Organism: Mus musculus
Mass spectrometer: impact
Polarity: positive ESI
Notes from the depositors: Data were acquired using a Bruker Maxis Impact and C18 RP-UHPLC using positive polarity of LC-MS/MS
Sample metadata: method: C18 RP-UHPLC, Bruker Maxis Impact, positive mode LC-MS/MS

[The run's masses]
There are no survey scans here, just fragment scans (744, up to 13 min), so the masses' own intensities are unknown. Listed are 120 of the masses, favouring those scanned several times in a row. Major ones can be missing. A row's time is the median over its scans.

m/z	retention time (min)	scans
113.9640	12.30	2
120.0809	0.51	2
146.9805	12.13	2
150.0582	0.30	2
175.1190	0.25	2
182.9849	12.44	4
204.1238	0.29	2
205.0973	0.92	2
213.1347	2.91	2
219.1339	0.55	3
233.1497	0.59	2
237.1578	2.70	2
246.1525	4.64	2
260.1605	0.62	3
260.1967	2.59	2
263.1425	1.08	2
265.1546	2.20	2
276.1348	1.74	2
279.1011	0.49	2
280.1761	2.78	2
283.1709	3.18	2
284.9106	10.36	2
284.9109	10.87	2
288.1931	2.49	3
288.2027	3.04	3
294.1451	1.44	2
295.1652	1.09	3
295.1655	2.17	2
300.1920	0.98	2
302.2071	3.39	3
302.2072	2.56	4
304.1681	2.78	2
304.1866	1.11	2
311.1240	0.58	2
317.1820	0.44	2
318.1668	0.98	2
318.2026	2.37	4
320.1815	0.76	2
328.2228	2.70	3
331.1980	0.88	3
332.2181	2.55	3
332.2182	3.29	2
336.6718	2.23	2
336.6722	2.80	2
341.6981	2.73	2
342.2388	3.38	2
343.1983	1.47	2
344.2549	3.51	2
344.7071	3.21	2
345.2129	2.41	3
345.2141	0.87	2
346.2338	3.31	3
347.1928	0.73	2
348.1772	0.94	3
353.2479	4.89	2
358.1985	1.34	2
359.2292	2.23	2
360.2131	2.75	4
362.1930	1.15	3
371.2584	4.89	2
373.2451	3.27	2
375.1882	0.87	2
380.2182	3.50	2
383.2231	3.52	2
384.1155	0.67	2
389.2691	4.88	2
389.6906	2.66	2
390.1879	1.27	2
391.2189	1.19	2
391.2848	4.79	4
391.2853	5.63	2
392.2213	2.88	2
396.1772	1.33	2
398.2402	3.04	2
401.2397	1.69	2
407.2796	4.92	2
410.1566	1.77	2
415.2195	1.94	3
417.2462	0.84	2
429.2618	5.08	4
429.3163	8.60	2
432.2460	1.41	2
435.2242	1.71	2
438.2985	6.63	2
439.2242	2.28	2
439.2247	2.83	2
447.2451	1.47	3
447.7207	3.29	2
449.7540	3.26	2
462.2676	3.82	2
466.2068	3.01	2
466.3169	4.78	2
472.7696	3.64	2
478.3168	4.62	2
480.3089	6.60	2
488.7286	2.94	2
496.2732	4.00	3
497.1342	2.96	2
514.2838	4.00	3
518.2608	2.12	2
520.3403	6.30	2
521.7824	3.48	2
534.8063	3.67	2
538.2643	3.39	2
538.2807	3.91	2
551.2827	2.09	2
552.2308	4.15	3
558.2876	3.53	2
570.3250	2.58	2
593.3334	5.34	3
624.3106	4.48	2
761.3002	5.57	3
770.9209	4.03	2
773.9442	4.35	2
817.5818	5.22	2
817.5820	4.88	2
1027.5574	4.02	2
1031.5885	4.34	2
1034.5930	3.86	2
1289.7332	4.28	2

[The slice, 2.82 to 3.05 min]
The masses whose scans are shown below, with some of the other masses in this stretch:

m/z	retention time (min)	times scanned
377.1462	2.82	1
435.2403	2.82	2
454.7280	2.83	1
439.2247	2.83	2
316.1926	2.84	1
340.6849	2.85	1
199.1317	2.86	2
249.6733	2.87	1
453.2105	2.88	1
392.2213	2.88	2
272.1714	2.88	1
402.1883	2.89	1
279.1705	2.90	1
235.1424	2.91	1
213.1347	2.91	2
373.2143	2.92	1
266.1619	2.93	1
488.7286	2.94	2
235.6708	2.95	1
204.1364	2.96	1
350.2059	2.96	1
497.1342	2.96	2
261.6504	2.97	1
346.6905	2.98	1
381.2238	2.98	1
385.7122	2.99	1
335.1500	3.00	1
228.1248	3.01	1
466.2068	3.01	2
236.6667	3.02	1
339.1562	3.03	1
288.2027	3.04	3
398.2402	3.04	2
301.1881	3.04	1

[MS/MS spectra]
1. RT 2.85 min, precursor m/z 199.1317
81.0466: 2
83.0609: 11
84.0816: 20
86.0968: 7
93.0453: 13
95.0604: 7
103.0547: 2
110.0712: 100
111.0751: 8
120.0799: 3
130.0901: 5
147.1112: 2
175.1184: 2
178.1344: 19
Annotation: Fragments with one fitting formula: 110.0712 C5H8N3+. No confident formula. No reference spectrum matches.

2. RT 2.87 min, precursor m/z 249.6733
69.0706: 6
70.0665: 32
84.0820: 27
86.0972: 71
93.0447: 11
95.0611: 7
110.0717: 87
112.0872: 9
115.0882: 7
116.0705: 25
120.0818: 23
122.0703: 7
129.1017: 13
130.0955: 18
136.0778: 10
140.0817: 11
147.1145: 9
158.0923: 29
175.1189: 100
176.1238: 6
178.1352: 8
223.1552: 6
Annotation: No confident formula. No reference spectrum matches.

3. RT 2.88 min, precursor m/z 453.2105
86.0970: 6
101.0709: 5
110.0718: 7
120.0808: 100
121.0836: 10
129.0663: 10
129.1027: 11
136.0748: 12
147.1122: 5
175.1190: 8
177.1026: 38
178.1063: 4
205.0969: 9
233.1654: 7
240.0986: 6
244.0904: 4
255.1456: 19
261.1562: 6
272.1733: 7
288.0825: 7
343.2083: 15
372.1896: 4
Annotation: Fragments with one fitting formula: 129.0663 C5H9N2O2+, 86.0970 C5H12N+. No confident formula. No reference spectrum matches.

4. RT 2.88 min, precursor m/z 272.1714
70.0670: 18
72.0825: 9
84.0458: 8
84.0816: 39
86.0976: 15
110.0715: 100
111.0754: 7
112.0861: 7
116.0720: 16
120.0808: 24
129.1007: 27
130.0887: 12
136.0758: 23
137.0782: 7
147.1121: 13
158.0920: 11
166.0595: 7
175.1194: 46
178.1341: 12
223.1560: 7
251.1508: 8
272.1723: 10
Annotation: Likely formula C11H21N5O3 ([M+H]+, ion C11H22N5O3+).
Fragment ions: 84.0816 C5H10N+; 110.0715 C5H8N3+; 112.0861 C5H10N3+; 136.0758 C8H10NO+; 147.1121 C6H15N2O2+; 158.0920 C6H12N3O2+; 175.1194 C6H15N4O2+; 178.1341 C10H16N3+; 272.1723 precursor

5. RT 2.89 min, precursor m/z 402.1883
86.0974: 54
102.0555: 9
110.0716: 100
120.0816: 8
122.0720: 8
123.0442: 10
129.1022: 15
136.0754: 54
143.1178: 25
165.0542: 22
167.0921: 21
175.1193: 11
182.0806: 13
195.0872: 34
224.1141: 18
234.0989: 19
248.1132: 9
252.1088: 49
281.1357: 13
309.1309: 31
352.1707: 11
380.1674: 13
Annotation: Ion formula probably C20H29NNaO6+. Another ion of the same compound would help confirm this.

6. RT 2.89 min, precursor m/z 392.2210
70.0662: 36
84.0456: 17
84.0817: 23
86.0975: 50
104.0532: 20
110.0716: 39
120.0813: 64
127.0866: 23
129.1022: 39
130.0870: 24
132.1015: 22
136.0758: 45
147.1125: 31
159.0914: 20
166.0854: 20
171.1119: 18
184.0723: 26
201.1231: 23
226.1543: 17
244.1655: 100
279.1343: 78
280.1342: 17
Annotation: Fragments with one fitting formula: 159.0914 C10H11N2+, 147.1125 C6H15N2O2+, 136.0758 C8H10NO+, 132.1015 C6H14NO2+, 127.0866 C6H11N2O+, 110.0716 C5H8N3+. No confident formula. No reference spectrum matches.

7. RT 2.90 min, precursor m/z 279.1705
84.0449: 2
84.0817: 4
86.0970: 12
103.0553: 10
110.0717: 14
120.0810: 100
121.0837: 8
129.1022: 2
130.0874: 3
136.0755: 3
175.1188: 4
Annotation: Likely formula C15H22N2O3 ([M+H]+, ion C15H23N2O3+). This scan alone may not settle the call.
Fragment ions: 84.0817 C5H10N+; 86.0970 C5H12N+; 103.0553 C8H7+

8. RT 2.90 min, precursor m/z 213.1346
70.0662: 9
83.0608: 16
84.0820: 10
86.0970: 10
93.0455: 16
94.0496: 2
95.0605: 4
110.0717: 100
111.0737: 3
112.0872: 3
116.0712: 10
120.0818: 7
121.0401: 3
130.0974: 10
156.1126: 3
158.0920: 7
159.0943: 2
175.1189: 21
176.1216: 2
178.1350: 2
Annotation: Likely formula C9H16N4O2 ([M+H]+, ion C9H17N4O2+). Likely class: Carboxylic acids and derivatives.
Fragment ions: 83.0608 C4H7N2+; 86.0970 C5H12N+; 93.0455 C5H5N2+; 95.0605 C5H7N2+; 110.0717 C5H8N3+; 116.0712 C5H10NO2+; 130.0974 C5H12N3O+; 158.0920 C6H12N3O2+; 175.1189 C6H15N4O2+
Possible structures for C9H16N4O2 [M+H]+ (probability): 3-aminopropyl (2S)-2-amino-3-(1H-imidazol-5-yl)propanoate, NCCCOC(=O)C(N)Cc1cnc[nH]1, p=13%; NC(Cc1cnc[nH]1)C(=O)NCCCO (in silico), p=6%; not listed, p=81%

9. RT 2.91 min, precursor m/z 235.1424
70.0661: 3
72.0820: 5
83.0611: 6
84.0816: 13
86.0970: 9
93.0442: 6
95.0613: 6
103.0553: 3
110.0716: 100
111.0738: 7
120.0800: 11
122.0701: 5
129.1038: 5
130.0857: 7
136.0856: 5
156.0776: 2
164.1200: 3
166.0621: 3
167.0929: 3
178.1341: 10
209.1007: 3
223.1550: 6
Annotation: Fragments with one fitting formula: 93.0442 C5H5N2+, 86.0970 C5H12N+. No confident formula. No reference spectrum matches.

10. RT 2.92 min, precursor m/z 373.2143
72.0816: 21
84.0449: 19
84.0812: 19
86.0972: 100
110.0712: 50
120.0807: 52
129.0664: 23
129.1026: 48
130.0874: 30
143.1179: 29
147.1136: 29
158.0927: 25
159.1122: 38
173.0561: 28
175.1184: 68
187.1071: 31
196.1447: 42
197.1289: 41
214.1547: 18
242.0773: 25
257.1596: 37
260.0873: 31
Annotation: Fragments with one fitting formula: 173.0561 C6H9N2O4+, 158.0927 C6H12N3O2+, 143.1179 C7H15N2O+, 129.0664 C5H9N2O2+, 110.0712 C5H8N3+, 84.0812 C5H10N+, 84.0449 C4H6NO+. No confident formula. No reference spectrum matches.

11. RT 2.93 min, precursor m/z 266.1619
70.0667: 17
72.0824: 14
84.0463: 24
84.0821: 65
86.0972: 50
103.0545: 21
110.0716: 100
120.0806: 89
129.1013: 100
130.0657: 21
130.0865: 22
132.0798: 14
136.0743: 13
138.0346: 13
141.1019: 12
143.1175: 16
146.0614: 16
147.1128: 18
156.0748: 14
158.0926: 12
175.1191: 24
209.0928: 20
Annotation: Mass differences fit C6H12O6 to 86.0972. Fragments with one fitting formula: 158.0926 C6H12N3O2+, 147.1128 C6H15N2O2+, 143.1175 C7H15N2O+, 141.1019 C7H13N2O+, 130.0865 C6H12NO2+, 130.0657 C9H8N+, 110.0716 C5H8N3+, 103.0545 C8H7+. No confident formula. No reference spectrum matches.

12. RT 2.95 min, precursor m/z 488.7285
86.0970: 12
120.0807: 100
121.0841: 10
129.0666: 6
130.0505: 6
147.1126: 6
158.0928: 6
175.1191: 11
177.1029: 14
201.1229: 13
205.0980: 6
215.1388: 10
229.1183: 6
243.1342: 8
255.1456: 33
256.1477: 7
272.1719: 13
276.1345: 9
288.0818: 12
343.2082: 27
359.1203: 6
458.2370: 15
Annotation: Fragments with one fitting formula: 158.0928 C6H12N3O2+, 147.1126 C6H15N2O2+, 130.0505 C5H8NO3+, 86.0970 C5H12N+. No confident formula. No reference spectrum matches.

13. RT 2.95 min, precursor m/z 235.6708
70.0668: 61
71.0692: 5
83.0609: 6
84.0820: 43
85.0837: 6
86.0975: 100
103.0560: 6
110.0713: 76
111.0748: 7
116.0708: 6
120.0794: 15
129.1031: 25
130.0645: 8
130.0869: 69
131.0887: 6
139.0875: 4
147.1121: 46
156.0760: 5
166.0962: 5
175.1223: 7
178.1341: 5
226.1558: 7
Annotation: No confident formula. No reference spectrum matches.

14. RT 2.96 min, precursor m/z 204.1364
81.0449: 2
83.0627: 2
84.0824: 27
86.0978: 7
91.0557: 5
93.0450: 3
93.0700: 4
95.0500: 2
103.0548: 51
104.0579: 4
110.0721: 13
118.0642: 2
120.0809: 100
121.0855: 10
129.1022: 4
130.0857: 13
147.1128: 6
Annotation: No confident formula. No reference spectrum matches.

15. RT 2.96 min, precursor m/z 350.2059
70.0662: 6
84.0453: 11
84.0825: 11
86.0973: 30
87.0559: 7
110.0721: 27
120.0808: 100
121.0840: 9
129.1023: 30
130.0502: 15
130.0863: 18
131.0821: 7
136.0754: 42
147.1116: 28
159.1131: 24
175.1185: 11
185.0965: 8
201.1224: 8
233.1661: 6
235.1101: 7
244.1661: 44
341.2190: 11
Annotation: Likely formula C18H27N3O4 ([M+H]+, ion C18H28N3O4+).
Fragment ions: 84.0453 C4H6NO+; 86.0973 C5H12N+; 87.0559 C3H7N2O+; 110.0721 C5H8N3+; 130.0502 C5H8NO3+; 130.0863 C6H12NO2+; 131.0821 C5H11N2O2+; 136.0754 C8H10NO+; 159.1131 C7H15N2O2+; 185.0965 C13H13O+; 244.1661 C11H22N3O3+

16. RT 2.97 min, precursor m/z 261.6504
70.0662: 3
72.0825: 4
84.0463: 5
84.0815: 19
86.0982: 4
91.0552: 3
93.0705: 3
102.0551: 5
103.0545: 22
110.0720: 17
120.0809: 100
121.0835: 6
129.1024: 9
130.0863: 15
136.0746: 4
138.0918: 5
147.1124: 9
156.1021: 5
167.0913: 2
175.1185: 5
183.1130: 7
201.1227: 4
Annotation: No confident formula. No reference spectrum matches.

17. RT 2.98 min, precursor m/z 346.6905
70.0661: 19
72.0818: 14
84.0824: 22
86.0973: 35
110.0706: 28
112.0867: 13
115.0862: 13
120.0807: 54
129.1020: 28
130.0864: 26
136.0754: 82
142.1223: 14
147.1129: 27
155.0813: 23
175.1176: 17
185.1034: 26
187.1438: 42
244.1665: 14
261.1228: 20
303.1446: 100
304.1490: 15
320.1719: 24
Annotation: Fragments with one fitting formula: 142.1223 C8H16NO+, 136.0754 C8H10NO+, 130.0864 C6H12NO2+, 115.0862 C5H11N2O+, 112.0867 C5H10N3+. No confident formula. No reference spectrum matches.

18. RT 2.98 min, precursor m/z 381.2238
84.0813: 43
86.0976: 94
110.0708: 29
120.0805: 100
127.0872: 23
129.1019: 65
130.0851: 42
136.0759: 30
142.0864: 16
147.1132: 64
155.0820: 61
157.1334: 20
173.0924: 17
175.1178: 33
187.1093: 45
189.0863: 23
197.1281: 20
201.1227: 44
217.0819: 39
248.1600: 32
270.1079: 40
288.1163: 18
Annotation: Fragments with one fitting formula: 173.0924 C7H13N2O3+, 157.1334 C8H17N2O+, 155.0820 C7H11N2O2+, 147.1132 C6H15N2O2+, 142.0864 C7H12NO2+, 136.0759 C8H10NO+, 110.0708 C5H8N3+, 84.0813 C5H10N+. No confident formula. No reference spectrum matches.

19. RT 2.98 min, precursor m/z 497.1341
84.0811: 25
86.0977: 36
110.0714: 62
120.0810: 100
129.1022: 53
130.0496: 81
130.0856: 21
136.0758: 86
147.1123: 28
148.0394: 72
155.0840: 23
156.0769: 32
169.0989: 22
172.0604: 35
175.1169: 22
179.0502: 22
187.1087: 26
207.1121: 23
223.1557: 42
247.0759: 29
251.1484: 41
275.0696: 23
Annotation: Likely formula C20H24N4O9S ([M+H]+, ion C20H25N4O9S+). Likely class: Carboxylic acids and derivatives. This scan alone may not settle the call.
Fragment ions: 84.0811 C5H10N+; 110.0714 C5H8N3+; 130.0496 C5H8NO3+; 130.0856 C6H12NO2+; 136.0758 C8H10NO+; 147.1123 C6H15N2O2+; 148.0394 C8H6NO2+; 156.0769 C6H10N3O2+; 172.0604 C7H10NO4+; 187.1087 C8H15N2O3+; 207.1121 C11H15N2O2+; 223.1557 C11H19N4O+; 247.0759 C17H11O2+

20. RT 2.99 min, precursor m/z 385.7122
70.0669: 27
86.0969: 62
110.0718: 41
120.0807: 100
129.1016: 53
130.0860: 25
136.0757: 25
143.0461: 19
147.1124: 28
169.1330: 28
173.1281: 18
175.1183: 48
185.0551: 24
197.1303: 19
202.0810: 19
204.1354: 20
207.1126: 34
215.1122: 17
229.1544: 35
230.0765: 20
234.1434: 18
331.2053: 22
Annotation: Fragments with one fitting formula: 147.1124 C6H15N2O2+, 136.0757 C8H10NO+, 130.0860 C6H12NO2+, 86.0969 C5H12N+. No confident formula. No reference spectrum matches.

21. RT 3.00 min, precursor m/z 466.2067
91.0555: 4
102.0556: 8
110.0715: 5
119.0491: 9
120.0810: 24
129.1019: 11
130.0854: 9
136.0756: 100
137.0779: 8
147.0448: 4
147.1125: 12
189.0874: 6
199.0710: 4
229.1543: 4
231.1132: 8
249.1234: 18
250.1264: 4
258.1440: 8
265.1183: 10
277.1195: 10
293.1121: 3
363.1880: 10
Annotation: Fragments with one fitting formula: 147.1125 C6H15N2O2+, 136.0756 C8H10NO+. No confident formula. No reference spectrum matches.

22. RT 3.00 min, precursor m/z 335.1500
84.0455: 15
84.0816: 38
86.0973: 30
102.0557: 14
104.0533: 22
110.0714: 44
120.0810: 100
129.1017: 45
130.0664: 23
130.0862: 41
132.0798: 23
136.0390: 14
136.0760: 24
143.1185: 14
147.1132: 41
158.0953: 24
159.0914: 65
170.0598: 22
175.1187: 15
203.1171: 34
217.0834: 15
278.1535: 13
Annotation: Fragments with one fitting formula: 159.0914 C10H11N2+, 147.1132 C6H15N2O2+, 143.1185 C7H15N2O+, 136.0760 C8H10NO+, 130.0862 C6H12NO2+, 110.0714 C5H8N3+. No confident formula. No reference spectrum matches.

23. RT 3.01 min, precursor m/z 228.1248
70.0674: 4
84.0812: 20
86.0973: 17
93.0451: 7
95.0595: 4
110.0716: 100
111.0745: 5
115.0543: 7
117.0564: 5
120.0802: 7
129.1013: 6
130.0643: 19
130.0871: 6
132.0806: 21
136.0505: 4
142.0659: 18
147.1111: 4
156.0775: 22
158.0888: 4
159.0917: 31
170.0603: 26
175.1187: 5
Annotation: Formula candidates: C12H14N5+, score 0.68. If right, neutral C12H13N5, [M+H]+. Under C12H14N5+: fragments: 159.0917 C10H11N2+, 142.0659 C10H8N+, 132.0806 C9H10N+, 130.0643 C9H8N+, 115.0543 C9H7+, 110.0716 C5H8N3+, 95.0595 C5H7N2+, 93.0451 C5H5N2+, 84.0812 C5H10N+. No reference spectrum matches.

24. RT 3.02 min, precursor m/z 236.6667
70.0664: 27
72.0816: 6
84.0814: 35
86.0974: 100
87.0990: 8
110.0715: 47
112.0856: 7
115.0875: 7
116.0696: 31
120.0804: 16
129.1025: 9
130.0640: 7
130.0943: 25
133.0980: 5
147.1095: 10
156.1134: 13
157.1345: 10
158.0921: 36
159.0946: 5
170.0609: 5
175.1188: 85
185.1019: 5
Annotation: No confident formula. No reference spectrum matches.

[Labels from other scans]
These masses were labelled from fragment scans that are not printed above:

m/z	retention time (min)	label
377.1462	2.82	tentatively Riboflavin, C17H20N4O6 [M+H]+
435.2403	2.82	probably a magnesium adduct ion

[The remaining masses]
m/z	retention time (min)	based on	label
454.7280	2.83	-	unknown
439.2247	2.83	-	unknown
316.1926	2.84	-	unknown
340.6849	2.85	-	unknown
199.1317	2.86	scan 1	unknown
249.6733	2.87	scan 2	unknown
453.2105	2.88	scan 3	unknown
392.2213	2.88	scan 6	unknown
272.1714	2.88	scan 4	probably C11H21N5O3 [M+H]+
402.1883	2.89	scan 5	tentatively C20H29NNaO6+
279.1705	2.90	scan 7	probably C15H22N2O3 [M+H]+
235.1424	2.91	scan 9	unknown
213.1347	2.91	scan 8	probably C9H16N4O2 [M+H]+
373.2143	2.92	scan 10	unknown
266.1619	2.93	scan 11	unknown
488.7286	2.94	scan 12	unknown
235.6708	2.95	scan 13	unknown
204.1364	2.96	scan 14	unknown
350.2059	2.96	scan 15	probably C18H27N3O4 [M+H]+
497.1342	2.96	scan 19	probably C20H24N4O9S [M+H]+
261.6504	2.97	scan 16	unknown
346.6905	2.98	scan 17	unknown
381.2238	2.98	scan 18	unknown
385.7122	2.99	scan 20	unknown
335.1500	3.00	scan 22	unknown
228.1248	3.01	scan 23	unknown
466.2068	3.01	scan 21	unknown
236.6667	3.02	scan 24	unknown
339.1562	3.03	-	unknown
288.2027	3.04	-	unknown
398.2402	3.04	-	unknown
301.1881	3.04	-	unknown